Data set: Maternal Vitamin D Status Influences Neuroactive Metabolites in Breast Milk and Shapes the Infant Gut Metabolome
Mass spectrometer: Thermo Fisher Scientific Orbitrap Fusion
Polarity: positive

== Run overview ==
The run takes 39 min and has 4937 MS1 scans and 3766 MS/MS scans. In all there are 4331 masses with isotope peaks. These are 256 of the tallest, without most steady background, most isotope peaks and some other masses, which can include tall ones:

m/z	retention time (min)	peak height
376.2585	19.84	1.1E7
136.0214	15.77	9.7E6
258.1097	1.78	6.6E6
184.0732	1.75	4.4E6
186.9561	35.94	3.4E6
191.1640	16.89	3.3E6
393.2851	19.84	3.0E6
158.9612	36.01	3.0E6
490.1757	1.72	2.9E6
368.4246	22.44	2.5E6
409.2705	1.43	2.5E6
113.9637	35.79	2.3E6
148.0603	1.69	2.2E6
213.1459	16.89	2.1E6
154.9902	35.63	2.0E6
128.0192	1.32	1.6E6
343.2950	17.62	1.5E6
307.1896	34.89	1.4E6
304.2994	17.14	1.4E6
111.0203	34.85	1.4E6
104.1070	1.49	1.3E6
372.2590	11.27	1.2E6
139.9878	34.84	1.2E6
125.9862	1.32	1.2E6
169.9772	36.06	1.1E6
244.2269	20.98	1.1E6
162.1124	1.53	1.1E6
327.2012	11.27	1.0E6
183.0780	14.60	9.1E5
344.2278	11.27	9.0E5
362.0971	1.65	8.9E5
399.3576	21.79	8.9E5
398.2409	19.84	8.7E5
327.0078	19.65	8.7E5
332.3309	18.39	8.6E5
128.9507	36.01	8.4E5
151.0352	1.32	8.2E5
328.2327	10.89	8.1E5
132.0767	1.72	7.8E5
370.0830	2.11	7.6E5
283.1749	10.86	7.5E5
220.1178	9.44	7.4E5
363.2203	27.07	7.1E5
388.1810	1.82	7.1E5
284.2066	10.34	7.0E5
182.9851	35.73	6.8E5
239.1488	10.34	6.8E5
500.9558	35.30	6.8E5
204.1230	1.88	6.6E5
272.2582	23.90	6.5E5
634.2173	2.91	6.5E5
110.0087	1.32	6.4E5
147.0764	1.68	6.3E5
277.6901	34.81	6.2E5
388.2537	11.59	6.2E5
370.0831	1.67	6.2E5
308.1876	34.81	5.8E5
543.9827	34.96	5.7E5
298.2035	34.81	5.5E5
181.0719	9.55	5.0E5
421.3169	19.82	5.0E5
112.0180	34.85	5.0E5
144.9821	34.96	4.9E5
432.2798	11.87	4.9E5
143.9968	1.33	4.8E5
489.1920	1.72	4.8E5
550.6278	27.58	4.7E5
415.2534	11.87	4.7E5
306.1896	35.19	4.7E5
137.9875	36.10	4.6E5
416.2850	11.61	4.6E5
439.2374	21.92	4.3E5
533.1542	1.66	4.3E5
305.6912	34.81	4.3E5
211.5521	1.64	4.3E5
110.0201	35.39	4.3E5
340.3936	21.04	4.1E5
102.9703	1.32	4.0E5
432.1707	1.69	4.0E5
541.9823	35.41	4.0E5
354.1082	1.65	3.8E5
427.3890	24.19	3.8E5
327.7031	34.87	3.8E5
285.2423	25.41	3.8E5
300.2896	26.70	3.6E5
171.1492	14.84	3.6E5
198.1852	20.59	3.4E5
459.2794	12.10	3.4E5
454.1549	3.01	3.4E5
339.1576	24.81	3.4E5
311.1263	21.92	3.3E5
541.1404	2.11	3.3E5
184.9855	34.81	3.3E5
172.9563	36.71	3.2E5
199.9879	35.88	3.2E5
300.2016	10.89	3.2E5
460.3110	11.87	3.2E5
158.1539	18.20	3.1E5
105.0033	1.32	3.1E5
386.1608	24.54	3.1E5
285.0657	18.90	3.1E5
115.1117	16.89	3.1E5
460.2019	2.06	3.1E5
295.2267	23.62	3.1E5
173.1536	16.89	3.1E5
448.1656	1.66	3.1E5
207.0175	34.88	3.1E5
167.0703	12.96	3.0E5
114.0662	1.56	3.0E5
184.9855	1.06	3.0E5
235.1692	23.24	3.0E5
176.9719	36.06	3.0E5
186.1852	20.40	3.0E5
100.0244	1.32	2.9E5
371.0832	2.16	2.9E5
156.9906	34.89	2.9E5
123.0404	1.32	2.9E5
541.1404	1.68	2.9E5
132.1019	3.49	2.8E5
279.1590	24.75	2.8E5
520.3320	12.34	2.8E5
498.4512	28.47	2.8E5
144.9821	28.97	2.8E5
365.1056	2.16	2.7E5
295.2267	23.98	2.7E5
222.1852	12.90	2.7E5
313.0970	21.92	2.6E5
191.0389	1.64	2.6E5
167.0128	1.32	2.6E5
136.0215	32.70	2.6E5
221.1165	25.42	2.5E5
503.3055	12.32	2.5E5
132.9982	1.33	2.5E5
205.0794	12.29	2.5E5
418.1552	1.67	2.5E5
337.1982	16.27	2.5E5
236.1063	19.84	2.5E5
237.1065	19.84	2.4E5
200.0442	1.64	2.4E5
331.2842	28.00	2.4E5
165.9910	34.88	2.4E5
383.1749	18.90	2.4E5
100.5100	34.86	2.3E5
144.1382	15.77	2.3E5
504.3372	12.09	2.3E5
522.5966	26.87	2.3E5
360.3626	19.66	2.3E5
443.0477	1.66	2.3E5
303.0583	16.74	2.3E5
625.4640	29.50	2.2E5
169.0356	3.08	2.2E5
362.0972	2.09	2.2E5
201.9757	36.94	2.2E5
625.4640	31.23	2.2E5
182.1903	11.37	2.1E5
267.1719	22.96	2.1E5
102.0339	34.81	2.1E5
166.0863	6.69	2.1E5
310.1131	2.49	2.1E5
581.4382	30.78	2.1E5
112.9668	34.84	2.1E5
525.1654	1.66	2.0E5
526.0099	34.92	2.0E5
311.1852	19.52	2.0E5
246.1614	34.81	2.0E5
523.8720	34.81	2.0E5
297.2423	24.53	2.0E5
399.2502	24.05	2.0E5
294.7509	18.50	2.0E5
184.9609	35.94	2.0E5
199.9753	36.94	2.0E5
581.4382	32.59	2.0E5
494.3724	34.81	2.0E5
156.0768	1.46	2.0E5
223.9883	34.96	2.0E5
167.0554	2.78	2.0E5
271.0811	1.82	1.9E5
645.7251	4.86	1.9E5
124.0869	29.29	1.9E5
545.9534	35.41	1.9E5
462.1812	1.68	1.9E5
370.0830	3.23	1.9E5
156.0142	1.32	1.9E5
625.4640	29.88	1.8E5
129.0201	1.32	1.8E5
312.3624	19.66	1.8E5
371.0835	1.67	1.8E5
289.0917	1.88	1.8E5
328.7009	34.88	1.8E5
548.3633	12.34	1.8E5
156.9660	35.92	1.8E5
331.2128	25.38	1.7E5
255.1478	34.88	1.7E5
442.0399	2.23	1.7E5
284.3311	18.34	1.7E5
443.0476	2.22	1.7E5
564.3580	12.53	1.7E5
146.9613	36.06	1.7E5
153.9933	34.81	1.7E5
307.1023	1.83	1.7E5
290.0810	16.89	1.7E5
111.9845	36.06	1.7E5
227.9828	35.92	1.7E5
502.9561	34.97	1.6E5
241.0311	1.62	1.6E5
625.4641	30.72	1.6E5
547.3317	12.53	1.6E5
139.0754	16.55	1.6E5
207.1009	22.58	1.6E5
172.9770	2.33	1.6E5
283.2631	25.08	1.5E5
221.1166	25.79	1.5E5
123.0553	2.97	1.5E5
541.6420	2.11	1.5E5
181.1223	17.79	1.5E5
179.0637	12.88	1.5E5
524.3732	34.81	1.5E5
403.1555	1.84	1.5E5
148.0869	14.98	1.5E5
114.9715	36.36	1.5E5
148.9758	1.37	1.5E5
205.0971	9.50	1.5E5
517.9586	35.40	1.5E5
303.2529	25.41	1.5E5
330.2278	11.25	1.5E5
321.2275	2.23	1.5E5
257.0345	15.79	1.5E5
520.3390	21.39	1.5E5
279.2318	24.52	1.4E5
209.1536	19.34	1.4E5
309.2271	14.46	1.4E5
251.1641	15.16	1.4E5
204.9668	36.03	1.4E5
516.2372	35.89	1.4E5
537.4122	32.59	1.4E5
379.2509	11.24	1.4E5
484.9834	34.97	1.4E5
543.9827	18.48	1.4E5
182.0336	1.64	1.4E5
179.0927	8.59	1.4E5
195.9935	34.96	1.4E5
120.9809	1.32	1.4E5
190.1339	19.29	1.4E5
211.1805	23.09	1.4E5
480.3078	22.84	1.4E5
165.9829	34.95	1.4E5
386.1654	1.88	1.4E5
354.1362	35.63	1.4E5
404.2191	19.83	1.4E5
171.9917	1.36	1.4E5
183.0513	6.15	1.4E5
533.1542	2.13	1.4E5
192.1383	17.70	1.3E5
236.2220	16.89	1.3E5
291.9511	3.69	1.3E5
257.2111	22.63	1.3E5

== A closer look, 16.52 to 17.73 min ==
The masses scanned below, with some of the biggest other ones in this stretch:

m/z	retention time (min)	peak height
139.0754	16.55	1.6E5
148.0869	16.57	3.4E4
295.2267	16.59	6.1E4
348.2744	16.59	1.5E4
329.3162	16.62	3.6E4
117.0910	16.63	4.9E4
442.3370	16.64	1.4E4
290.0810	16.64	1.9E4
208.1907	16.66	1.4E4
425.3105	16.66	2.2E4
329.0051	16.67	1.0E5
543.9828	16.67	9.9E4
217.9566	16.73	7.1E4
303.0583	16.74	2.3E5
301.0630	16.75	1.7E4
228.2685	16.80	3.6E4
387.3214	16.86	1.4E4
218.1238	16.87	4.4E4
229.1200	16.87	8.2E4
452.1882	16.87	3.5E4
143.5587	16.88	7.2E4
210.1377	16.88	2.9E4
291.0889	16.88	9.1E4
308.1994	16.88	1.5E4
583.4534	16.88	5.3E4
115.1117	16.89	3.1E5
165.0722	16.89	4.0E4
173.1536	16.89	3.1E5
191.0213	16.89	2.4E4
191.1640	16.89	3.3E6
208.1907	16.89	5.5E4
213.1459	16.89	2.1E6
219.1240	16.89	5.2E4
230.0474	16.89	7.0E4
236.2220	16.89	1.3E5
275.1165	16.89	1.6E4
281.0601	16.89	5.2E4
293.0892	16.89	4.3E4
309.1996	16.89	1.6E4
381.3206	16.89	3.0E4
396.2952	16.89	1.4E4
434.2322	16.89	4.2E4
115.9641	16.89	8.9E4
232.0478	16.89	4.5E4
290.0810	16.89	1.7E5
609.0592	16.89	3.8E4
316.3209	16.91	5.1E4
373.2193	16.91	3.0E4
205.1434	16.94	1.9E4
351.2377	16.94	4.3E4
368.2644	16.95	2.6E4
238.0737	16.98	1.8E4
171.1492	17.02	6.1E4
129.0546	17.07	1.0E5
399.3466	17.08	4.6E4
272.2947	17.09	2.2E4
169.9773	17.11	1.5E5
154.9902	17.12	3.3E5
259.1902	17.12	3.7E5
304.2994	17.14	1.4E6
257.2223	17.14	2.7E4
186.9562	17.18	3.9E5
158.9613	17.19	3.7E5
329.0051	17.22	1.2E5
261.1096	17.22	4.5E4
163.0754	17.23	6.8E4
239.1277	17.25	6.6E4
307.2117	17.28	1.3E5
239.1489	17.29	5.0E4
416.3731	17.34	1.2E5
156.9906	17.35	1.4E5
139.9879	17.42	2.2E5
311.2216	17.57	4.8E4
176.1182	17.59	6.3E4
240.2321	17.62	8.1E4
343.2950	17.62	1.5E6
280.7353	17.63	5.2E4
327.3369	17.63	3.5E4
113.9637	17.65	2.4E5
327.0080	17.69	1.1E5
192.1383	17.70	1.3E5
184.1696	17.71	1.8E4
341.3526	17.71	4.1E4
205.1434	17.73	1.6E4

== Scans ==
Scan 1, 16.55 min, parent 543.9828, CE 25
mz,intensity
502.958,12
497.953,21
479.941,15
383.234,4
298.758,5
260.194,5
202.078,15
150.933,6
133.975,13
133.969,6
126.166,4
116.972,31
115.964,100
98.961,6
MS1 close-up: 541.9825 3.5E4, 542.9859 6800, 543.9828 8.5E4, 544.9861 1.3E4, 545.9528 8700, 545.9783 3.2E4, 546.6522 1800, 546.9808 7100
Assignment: Likely inorganic or metal-containing ion. (p = 0.80)

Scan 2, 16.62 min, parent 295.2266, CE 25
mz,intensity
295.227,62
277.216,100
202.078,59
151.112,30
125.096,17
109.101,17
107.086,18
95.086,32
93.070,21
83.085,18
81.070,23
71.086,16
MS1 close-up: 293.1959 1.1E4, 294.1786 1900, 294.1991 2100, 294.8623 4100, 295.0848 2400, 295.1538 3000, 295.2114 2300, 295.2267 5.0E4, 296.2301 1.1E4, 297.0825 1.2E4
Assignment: Likely formula C18H30O3 ([M+H]+, ion C18H31O3+). (p = 0.97).
Assigned peaks:
71.086 C5H11+
81.070 C6H9+
83.085 C6H11+
93.070 C7H9+
95.086 C7H11+
107.086 C8H11+
109.101 C8H13+
125.096 C8H13O+
151.112 C10H15O+
277.216 C18H29O2+
295.227 C18H31O3+ (precursor)

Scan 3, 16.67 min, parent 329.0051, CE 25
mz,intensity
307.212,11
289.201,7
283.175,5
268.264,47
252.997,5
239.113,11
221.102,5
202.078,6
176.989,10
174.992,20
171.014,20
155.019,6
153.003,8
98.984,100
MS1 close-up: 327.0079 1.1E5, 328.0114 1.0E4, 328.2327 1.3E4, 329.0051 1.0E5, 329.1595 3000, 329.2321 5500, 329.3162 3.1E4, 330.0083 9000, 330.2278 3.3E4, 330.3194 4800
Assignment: Best ion formula, uncertain: C9H19Cl3O4P+. The selected precursor is its M+2 isotope peak.

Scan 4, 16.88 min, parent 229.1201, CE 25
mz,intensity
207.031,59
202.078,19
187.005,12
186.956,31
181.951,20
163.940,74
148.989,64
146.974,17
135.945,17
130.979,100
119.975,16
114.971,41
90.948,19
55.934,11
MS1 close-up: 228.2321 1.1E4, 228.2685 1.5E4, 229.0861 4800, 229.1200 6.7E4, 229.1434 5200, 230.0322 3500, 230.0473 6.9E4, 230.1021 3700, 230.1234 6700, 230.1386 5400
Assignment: The ion is C10H22KO3+. Another ion of the same compound would help confirm this. Much of the strong signal is not assigned to this ion.

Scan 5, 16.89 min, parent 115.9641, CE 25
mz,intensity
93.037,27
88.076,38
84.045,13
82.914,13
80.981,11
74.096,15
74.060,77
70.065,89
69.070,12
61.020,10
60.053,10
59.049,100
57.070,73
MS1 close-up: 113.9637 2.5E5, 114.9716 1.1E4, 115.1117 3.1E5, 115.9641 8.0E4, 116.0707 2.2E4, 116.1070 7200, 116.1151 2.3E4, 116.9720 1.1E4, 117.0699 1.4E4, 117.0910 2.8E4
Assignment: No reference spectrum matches. No confident formula.

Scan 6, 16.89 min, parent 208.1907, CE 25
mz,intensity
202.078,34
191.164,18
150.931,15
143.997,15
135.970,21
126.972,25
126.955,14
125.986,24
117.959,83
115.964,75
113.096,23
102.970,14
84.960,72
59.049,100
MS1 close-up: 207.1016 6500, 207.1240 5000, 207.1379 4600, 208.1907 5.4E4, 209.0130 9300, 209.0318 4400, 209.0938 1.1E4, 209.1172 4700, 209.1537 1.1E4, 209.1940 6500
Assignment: Appears at about the same time as scan 4, and together they fit one molecule, C10H22O3, as [M+K]+ there and [M+NH4]+ here. So this ion is probably C10H26NO3+.

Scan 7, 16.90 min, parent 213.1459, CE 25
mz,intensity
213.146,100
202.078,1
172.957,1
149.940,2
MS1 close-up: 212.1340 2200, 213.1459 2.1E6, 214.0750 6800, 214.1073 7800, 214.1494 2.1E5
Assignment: Elutes with scan 4, and the two masses fit one molecule, C10H22O3, as [M+K]+ there and [M+Na]+ here. Going by this scan only: Likely inorganic or metal-containing ion. This scan alone may not settle the call. (p = 0.78)

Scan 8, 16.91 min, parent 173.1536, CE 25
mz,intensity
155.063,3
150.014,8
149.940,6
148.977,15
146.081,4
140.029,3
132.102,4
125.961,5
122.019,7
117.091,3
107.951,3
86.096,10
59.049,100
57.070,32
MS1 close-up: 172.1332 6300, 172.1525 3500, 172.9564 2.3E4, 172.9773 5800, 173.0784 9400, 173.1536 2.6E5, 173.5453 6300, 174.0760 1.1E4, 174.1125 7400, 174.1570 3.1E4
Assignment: The ion is C10H21O2+. (p = 0.99).
Candidates for C10H20O2 [M+H]+, with the chance of each:
Heptanal propyleneglycol acetal, CCCCCCC1OCC(C)O1, p=0.10
not listed, p=0.90
Assigned peaks:
57.070 C4H9+
59.049 C3H7O+

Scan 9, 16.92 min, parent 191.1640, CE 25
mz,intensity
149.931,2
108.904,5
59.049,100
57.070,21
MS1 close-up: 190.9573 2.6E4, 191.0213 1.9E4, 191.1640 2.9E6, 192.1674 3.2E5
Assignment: Elutes with scan 4, and together they fit one molecule, C10H22O3, as [M+K]+ there and [M+H]+ here. That would make the ion C10H23O3+.
Assigned peaks:
57.070 C4H9+
59.049 C3H7O+

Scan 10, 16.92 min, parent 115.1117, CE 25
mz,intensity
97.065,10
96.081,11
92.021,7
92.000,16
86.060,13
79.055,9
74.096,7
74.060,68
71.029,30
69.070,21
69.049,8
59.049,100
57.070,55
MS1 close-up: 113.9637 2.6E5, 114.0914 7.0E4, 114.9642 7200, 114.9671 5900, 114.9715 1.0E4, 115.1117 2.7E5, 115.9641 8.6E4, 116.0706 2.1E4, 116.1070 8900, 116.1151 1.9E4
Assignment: Likely formula C7H14O ([M+H]+, ion C7H15O+). (p = 0.89).
Assigned peaks:
57.070 C4H9+
59.049 C3H7O+
69.070 C5H9+

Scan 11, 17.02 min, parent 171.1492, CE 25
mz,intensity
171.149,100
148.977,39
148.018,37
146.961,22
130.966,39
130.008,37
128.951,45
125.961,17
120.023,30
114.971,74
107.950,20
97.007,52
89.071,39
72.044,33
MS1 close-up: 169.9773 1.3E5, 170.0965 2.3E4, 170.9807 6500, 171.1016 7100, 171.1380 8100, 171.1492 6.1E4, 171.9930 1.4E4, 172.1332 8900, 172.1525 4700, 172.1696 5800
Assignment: Best ion formula, uncertain: C9H19N2O+. Much of the strong signal is not assigned to this ion.

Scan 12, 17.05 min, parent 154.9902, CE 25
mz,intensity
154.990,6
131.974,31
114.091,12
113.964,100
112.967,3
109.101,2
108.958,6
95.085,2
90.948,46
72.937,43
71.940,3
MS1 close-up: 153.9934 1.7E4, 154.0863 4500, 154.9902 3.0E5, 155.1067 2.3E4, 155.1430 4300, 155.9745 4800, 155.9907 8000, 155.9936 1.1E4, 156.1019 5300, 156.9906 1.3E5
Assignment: Likely inorganic or metal-containing ion. (p = 0.80)

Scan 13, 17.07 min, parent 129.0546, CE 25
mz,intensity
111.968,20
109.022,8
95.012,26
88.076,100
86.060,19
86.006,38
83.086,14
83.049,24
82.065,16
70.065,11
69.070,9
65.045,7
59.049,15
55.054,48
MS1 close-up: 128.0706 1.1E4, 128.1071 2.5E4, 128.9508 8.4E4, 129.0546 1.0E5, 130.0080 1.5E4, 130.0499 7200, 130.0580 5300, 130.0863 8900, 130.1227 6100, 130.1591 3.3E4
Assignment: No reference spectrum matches. No confident formula. Neutral losses: C2H2O3 to 55.054. Fragments with one fitting formula: 83.049 C5H7O+, 69.070 C5H9+, 59.049 C3H7O+, 55.054 C4H7+. The spectrum may be mixed.

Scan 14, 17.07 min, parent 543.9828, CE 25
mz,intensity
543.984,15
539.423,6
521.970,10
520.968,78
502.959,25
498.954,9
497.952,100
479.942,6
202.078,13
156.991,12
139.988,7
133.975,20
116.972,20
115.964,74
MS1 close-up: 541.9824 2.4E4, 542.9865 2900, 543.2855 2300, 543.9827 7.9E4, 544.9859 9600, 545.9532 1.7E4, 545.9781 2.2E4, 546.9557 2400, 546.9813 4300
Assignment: Likely inorganic or metal-containing ion. (p = 0.80)

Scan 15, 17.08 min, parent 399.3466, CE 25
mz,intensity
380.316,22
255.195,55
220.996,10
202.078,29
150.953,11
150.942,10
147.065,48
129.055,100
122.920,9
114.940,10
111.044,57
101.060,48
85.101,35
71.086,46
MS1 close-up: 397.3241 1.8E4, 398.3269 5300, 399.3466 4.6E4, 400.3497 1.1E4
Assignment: Likely formula C24H46O4 ([M+H]+, ion C24H47O4+). (p = 0.97). Class: Fatty Acyls.
Candidates for C24H46O4 [M+H]+, with the chance of each:
bis(7-methyloctyl) hexanedioate, CC(C)CCCCCCOC(=O)CCCCC(=O)OCCCCCCC(C)C, p=0.21
bis(3,5,5-trimethylhexyl) hexanedioate, CC(CCOC(=O)CCCCC(=O)OCCC(C)CC(C)(C)C)CC(C)(C)C, p=0.05
not listed, p=0.74
Assigned peaks:
71.086 C5H11+
85.101 C6H13+
101.060 C5H9O2+
111.044 C6H7O2+
129.055 C6H9O3+
147.065 C6H11O4+
255.195 C15H27O3+

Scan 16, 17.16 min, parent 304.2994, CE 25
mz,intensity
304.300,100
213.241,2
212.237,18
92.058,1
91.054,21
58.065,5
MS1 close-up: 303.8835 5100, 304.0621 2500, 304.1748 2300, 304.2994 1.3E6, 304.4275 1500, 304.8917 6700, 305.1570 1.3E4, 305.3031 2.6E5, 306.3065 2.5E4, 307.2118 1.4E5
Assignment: Benzododecinium, CCCCCCCCCCCC[N+](C)(C)Cc1ccccc1 or a close isomer (C21H38N, [M]+). (p = 0.96). Class: Benzene and substituted derivatives.
Assigned peaks:
58.065 C3H8N+
91.054 C7H7+
212.237 C14H30N+
304.300 C21H38N+ (precursor)

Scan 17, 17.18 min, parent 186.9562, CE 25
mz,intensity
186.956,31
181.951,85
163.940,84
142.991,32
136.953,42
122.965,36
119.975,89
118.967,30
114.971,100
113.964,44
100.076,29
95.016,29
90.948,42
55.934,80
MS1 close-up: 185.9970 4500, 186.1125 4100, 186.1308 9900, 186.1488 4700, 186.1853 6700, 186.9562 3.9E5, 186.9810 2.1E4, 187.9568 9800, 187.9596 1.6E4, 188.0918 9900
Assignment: Likely inorganic or metal-containing ion. (p = 0.80)

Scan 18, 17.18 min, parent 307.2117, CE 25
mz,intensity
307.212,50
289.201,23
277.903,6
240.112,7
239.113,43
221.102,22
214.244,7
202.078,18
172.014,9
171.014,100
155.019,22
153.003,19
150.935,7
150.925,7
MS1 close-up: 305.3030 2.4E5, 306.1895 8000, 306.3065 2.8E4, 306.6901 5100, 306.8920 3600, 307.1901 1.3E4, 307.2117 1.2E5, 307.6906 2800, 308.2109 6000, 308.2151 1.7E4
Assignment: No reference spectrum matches. No confident formula. Neutral losses: H2O to 289.201.

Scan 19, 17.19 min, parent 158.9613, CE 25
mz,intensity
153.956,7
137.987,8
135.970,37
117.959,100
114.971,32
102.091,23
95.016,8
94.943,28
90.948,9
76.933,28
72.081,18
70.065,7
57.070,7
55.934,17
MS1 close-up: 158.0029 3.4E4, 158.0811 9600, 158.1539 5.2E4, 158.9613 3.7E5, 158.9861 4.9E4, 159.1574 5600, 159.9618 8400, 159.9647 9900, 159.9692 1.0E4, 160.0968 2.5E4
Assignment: Likely salt cluster ion. (p = 0.80)

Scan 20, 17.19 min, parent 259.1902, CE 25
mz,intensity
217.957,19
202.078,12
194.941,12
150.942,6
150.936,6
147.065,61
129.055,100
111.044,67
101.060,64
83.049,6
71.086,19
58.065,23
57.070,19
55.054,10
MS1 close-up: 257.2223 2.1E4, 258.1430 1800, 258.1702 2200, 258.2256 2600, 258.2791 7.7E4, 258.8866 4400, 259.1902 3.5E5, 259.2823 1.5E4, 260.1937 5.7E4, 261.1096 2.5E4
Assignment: [M+H]+ of C14H26O4; probably Mono(2-ethylhexyl) adipate, CCCCC(CC)COC(=O)CCCCC(=O)O or a near isomer. (p = 0.81). Class: Fatty Acyls.
Candidates for C14H26O4 [M+H]+, with the chance of each:
Mono(2-ethylhexyl) adipate, CCCCC(CC)COC(=O)CCCCC(=O)O, p=0.20
Diisobutyl adipate, CC(C)COC(=O)CCCCC(=O)OCC(C)C, p=0.04
not listed, p=0.76
Assigned peaks:
55.054 C4H7+
57.070 C4H9+
71.086 C5H11+
83.049 C5H7O+
101.060 C5H9O2+
111.044 C6H7O2+
129.055 C6H9O3+
147.065 C6H11O4+

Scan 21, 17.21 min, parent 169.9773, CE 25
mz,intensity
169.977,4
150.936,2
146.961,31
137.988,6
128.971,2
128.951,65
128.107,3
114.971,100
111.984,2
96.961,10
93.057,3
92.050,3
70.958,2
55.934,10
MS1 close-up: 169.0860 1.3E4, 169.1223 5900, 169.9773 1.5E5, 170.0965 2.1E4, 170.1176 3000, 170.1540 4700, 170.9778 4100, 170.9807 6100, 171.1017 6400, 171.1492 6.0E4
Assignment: Likely inorganic or metal-containing ion. (p = 0.80)

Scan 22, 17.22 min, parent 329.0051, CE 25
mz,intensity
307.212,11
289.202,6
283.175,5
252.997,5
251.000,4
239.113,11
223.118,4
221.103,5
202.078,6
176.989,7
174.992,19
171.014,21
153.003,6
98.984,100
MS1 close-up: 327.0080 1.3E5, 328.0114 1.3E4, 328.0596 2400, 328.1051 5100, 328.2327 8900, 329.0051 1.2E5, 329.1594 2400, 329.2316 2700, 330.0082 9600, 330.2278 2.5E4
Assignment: Best ion formula, uncertain: C9H19Cl3O4P+. (p = 0.86) Class: Organic phosphoric acids and derivatives. The selected precursor is its M+2 isotope peak.

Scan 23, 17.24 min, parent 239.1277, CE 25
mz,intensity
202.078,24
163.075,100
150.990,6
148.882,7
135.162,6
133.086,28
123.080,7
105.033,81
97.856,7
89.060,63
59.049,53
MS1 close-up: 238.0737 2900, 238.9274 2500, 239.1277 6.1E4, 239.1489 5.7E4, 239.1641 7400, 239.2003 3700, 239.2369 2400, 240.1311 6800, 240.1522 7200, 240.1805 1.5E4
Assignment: Likely formula C13H18O4 ([M+H]+, ion C13H19O4+). (p = 0.94).
Candidates for C13H18O4 [M+H]+, with the chance of each:
2-[2-(2-methoxyethoxy)ethoxy]-1-phenylethanone, COCCOCCOCC(=O)c1ccccc1, p=0.14
1-(2-hydroxypropoxy)propan-2-yl benzoate, CC(O)COCC(C)OC(=O)c1ccccc1, p=0.09
not listed, p=0.77
Assigned peaks:
59.049 C3H7O+
89.060 C4H9O2+
105.033 C7H5O+
123.080 C8H11O+
133.086 C6H13O3+
163.075 C10H11O2+

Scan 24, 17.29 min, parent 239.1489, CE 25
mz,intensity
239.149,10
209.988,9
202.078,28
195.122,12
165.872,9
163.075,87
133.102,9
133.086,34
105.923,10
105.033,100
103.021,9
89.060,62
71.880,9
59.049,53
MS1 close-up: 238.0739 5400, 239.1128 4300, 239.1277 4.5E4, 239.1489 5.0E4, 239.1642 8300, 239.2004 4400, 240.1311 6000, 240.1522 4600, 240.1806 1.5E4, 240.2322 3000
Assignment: [M+H]+ of C10H22O6; best candidate, uncertain: pentaethylene glycol, OCCOCCOCCOCCOCCO. (p = 0.52) The spectrum may be mixed.
Candidates for C10H22O6 [M+H]+, with the chance of each:
pentaethylene glycol, OCCOCCOCCOCCOCCO, p=0.52
not listed, p=0.48
Assigned peaks:
59.049 C3H7O+
89.060 C4H9O2+
105.033 C7H5O+
133.086 C6H13O3+
195.122 C8H19O5+
239.149 C10H23O6+ (precursor)

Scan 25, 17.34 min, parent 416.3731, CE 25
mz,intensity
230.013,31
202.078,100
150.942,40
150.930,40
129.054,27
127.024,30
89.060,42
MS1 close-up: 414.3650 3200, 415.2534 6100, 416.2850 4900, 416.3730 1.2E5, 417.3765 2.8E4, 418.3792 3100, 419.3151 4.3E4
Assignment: Best ion formula, uncertain: C24H50NO4+.

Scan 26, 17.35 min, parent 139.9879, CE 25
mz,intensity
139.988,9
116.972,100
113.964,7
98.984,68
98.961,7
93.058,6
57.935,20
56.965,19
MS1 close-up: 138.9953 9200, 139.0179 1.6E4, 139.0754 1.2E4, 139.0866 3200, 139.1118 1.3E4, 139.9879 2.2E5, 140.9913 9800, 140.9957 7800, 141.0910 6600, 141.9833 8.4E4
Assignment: Likely inorganic or metal-containing ion. (p = 0.80)

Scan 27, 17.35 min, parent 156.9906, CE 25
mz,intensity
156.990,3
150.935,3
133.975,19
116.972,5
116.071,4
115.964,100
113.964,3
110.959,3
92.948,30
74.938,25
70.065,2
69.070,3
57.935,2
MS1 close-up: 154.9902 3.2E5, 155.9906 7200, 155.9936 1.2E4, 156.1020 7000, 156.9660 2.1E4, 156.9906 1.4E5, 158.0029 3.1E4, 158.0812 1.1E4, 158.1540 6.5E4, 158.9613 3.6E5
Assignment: Likely inorganic or metal-containing ion. (p = 0.80)

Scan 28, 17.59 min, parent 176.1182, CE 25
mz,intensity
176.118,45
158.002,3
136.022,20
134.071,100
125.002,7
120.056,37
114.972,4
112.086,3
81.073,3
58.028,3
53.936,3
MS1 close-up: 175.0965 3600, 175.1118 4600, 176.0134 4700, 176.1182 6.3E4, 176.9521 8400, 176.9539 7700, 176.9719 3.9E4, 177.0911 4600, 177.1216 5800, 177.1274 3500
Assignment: Best ion formula, uncertain: C10H14N3+. (p = 0.76).
Assigned peaks:
120.056 C6H6N3+
134.071 C7H8N3+
176.118 C10H14N3+ (precursor)

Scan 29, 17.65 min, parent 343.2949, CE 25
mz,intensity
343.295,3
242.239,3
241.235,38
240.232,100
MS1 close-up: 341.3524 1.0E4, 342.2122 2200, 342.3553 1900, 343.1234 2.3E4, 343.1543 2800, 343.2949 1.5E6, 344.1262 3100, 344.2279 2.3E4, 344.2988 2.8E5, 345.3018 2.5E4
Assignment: The ion is C19H39N2O3+. (p = 1.00). Class: Carboxylic acids and derivatives.
Assigned peaks:
240.232 C15H30NO+
343.295 C19H39N2O3+ (precursor)

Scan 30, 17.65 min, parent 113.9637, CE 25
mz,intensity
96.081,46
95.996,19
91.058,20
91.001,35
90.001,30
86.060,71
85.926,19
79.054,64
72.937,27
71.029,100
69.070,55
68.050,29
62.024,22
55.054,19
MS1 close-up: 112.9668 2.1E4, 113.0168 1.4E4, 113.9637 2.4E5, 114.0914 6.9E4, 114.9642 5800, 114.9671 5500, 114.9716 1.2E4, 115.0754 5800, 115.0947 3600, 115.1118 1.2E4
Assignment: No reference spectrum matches. No confident formula.

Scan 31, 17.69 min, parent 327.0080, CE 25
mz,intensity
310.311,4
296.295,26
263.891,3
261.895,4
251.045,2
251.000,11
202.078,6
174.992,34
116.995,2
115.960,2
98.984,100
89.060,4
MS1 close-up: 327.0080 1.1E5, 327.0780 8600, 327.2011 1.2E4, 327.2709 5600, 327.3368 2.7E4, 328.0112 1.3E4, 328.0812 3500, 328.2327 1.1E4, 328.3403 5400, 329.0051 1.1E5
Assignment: Best ion formula, uncertain: C9H19Cl3O4P+. The call may need more than this one scan. (p = 0.80)

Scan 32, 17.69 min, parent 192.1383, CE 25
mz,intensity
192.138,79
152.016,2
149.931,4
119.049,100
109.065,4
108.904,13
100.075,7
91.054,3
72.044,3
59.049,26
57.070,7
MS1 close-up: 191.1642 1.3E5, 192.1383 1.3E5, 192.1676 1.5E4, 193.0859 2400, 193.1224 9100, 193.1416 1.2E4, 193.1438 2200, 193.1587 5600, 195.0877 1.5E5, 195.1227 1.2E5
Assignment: The ion is C12H18NO+. (p = 1.00). Class: Benzene and substituted derivatives.
Assigned peaks:
57.070 C4H9+
59.049 C3H7O+
100.075 C5H10NO+
119.049 C8H7O+
192.138 C12H18NO+ (precursor)

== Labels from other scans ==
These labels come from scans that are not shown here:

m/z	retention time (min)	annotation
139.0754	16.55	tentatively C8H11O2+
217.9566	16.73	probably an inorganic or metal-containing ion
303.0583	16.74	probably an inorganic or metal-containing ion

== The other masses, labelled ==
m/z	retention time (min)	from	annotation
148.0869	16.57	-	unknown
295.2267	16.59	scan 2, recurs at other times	probably C18H30O3 [M+H]+ (perhaps background, or a peak's tail)
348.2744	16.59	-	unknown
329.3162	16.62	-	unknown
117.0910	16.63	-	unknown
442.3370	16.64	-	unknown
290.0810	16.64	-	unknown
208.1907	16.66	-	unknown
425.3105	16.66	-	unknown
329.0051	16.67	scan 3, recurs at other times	perhaps an isotope peak of C9H19Cl3O4P+ (perhaps background, or a peak's tail)
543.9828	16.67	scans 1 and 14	probably an inorganic or metal-containing ion
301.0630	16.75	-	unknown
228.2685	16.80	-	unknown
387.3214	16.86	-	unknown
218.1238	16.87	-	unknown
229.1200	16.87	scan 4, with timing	probably [M+K]+ of the molecule that gives 191.1640 (C10H22O3)
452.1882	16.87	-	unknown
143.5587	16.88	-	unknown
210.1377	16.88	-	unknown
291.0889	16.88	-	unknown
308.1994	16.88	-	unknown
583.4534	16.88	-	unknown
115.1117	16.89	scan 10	probably C7H14O [M+H]+
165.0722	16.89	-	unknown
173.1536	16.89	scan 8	C10H21O2+
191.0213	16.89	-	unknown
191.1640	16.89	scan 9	probably C10H22O3 [M+H]+
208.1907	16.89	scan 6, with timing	probably [M+NH4]+ of the molecule that gives 191.1640 (C10H22O3)
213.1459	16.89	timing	probably [M+Na]+ of the molecule that gives 191.1640 (C10H22O3)
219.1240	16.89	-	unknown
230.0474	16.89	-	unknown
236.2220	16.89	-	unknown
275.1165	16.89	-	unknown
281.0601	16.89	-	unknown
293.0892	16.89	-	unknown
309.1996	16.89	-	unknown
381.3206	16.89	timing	probably [2M+H]+ of the molecule that gives 191.1640 (C10H22O3)
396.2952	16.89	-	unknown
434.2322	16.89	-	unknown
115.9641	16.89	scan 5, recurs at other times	unknown (perhaps background, or a peak's tail)
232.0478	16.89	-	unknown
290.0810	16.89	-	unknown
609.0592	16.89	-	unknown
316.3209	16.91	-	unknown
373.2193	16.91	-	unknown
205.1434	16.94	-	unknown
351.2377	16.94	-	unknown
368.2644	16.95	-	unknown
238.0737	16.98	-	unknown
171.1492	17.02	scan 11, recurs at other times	tentatively C9H19N2O+ (the spectrum may be mixed) (perhaps background, or a peak's tail)
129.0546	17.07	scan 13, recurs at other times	unknown (perhaps background, or a peak's tail)
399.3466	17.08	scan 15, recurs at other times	probably C24H46O4 [M+H]+ (perhaps background, or a peak's tail)
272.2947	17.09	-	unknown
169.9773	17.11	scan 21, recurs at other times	probably an inorganic or metal-containing ion (perhaps background, or a peak's tail)
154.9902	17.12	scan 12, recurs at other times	probably an inorganic or metal-containing ion (perhaps background, or a peak's tail)
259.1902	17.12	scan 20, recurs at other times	likely Mono(2-ethylhexyl) adipate or an isomer, C14H26O4 [M+H]+, usually a lab contaminant (perhaps background, or a peak's tail)
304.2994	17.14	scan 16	Benzododecinium or an isomer, C21H38N [M]+, usually a lab contaminant
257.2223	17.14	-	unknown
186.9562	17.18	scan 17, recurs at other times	probably an inorganic or metal-containing ion (perhaps background, or a peak's tail)
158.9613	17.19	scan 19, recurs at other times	probably a salt cluster ion (perhaps background, or a peak's tail)
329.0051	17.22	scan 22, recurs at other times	perhaps an isotope peak of C9H19Cl3O4P+ (perhaps background, or a peak's tail)
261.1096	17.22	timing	probably [M+Na]+ of the molecule that gives 239.1277 (C13H18O4)
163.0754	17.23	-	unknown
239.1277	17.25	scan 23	probably C13H18O4 [M+H]+
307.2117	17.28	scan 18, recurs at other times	unknown (perhaps background, or a peak's tail)
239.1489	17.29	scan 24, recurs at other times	tentatively pentaethylene glycol, C10H22O6 [M+H]+ (the spectrum may be mixed), usually a lab contaminant (perhaps background, or a peak's tail)
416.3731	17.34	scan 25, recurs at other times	tentatively C24H50NO4+ (perhaps background, or a peak's tail)
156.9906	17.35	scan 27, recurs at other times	probably an inorganic or metal-containing ion (perhaps background, or a peak's tail)
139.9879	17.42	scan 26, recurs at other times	probably an inorganic or metal-containing ion (perhaps background, or a peak's tail)
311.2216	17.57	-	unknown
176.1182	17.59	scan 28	tentatively C10H14N3+
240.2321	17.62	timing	probably an in-source fragment of the molecule that gives 343.2950 (C19H39N2O3+)
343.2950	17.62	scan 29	C19H39N2O3+
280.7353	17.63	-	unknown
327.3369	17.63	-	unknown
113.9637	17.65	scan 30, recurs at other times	unknown (perhaps background, or a peak's tail)
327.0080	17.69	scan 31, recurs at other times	tentatively C9H19Cl3O4P+ (perhaps background, or a peak's tail)
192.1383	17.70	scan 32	C12H18NO+
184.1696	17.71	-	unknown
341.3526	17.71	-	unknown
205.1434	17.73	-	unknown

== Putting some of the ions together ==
- At 16.89 min, 5 masses probably come from one molecule, C10H22O3: 191.1640 [M+H]+, 213.1459 [M+Na]+, 208.1907 [M+NH4]+, 229.1200 [M+K]+ and 381.3206 [2M+H]+.
- At 17.25 min, 2 masses probably come from one molecule, C13H18O4: 239.1277 [M+H]+ and 261.1096 [M+Na]+.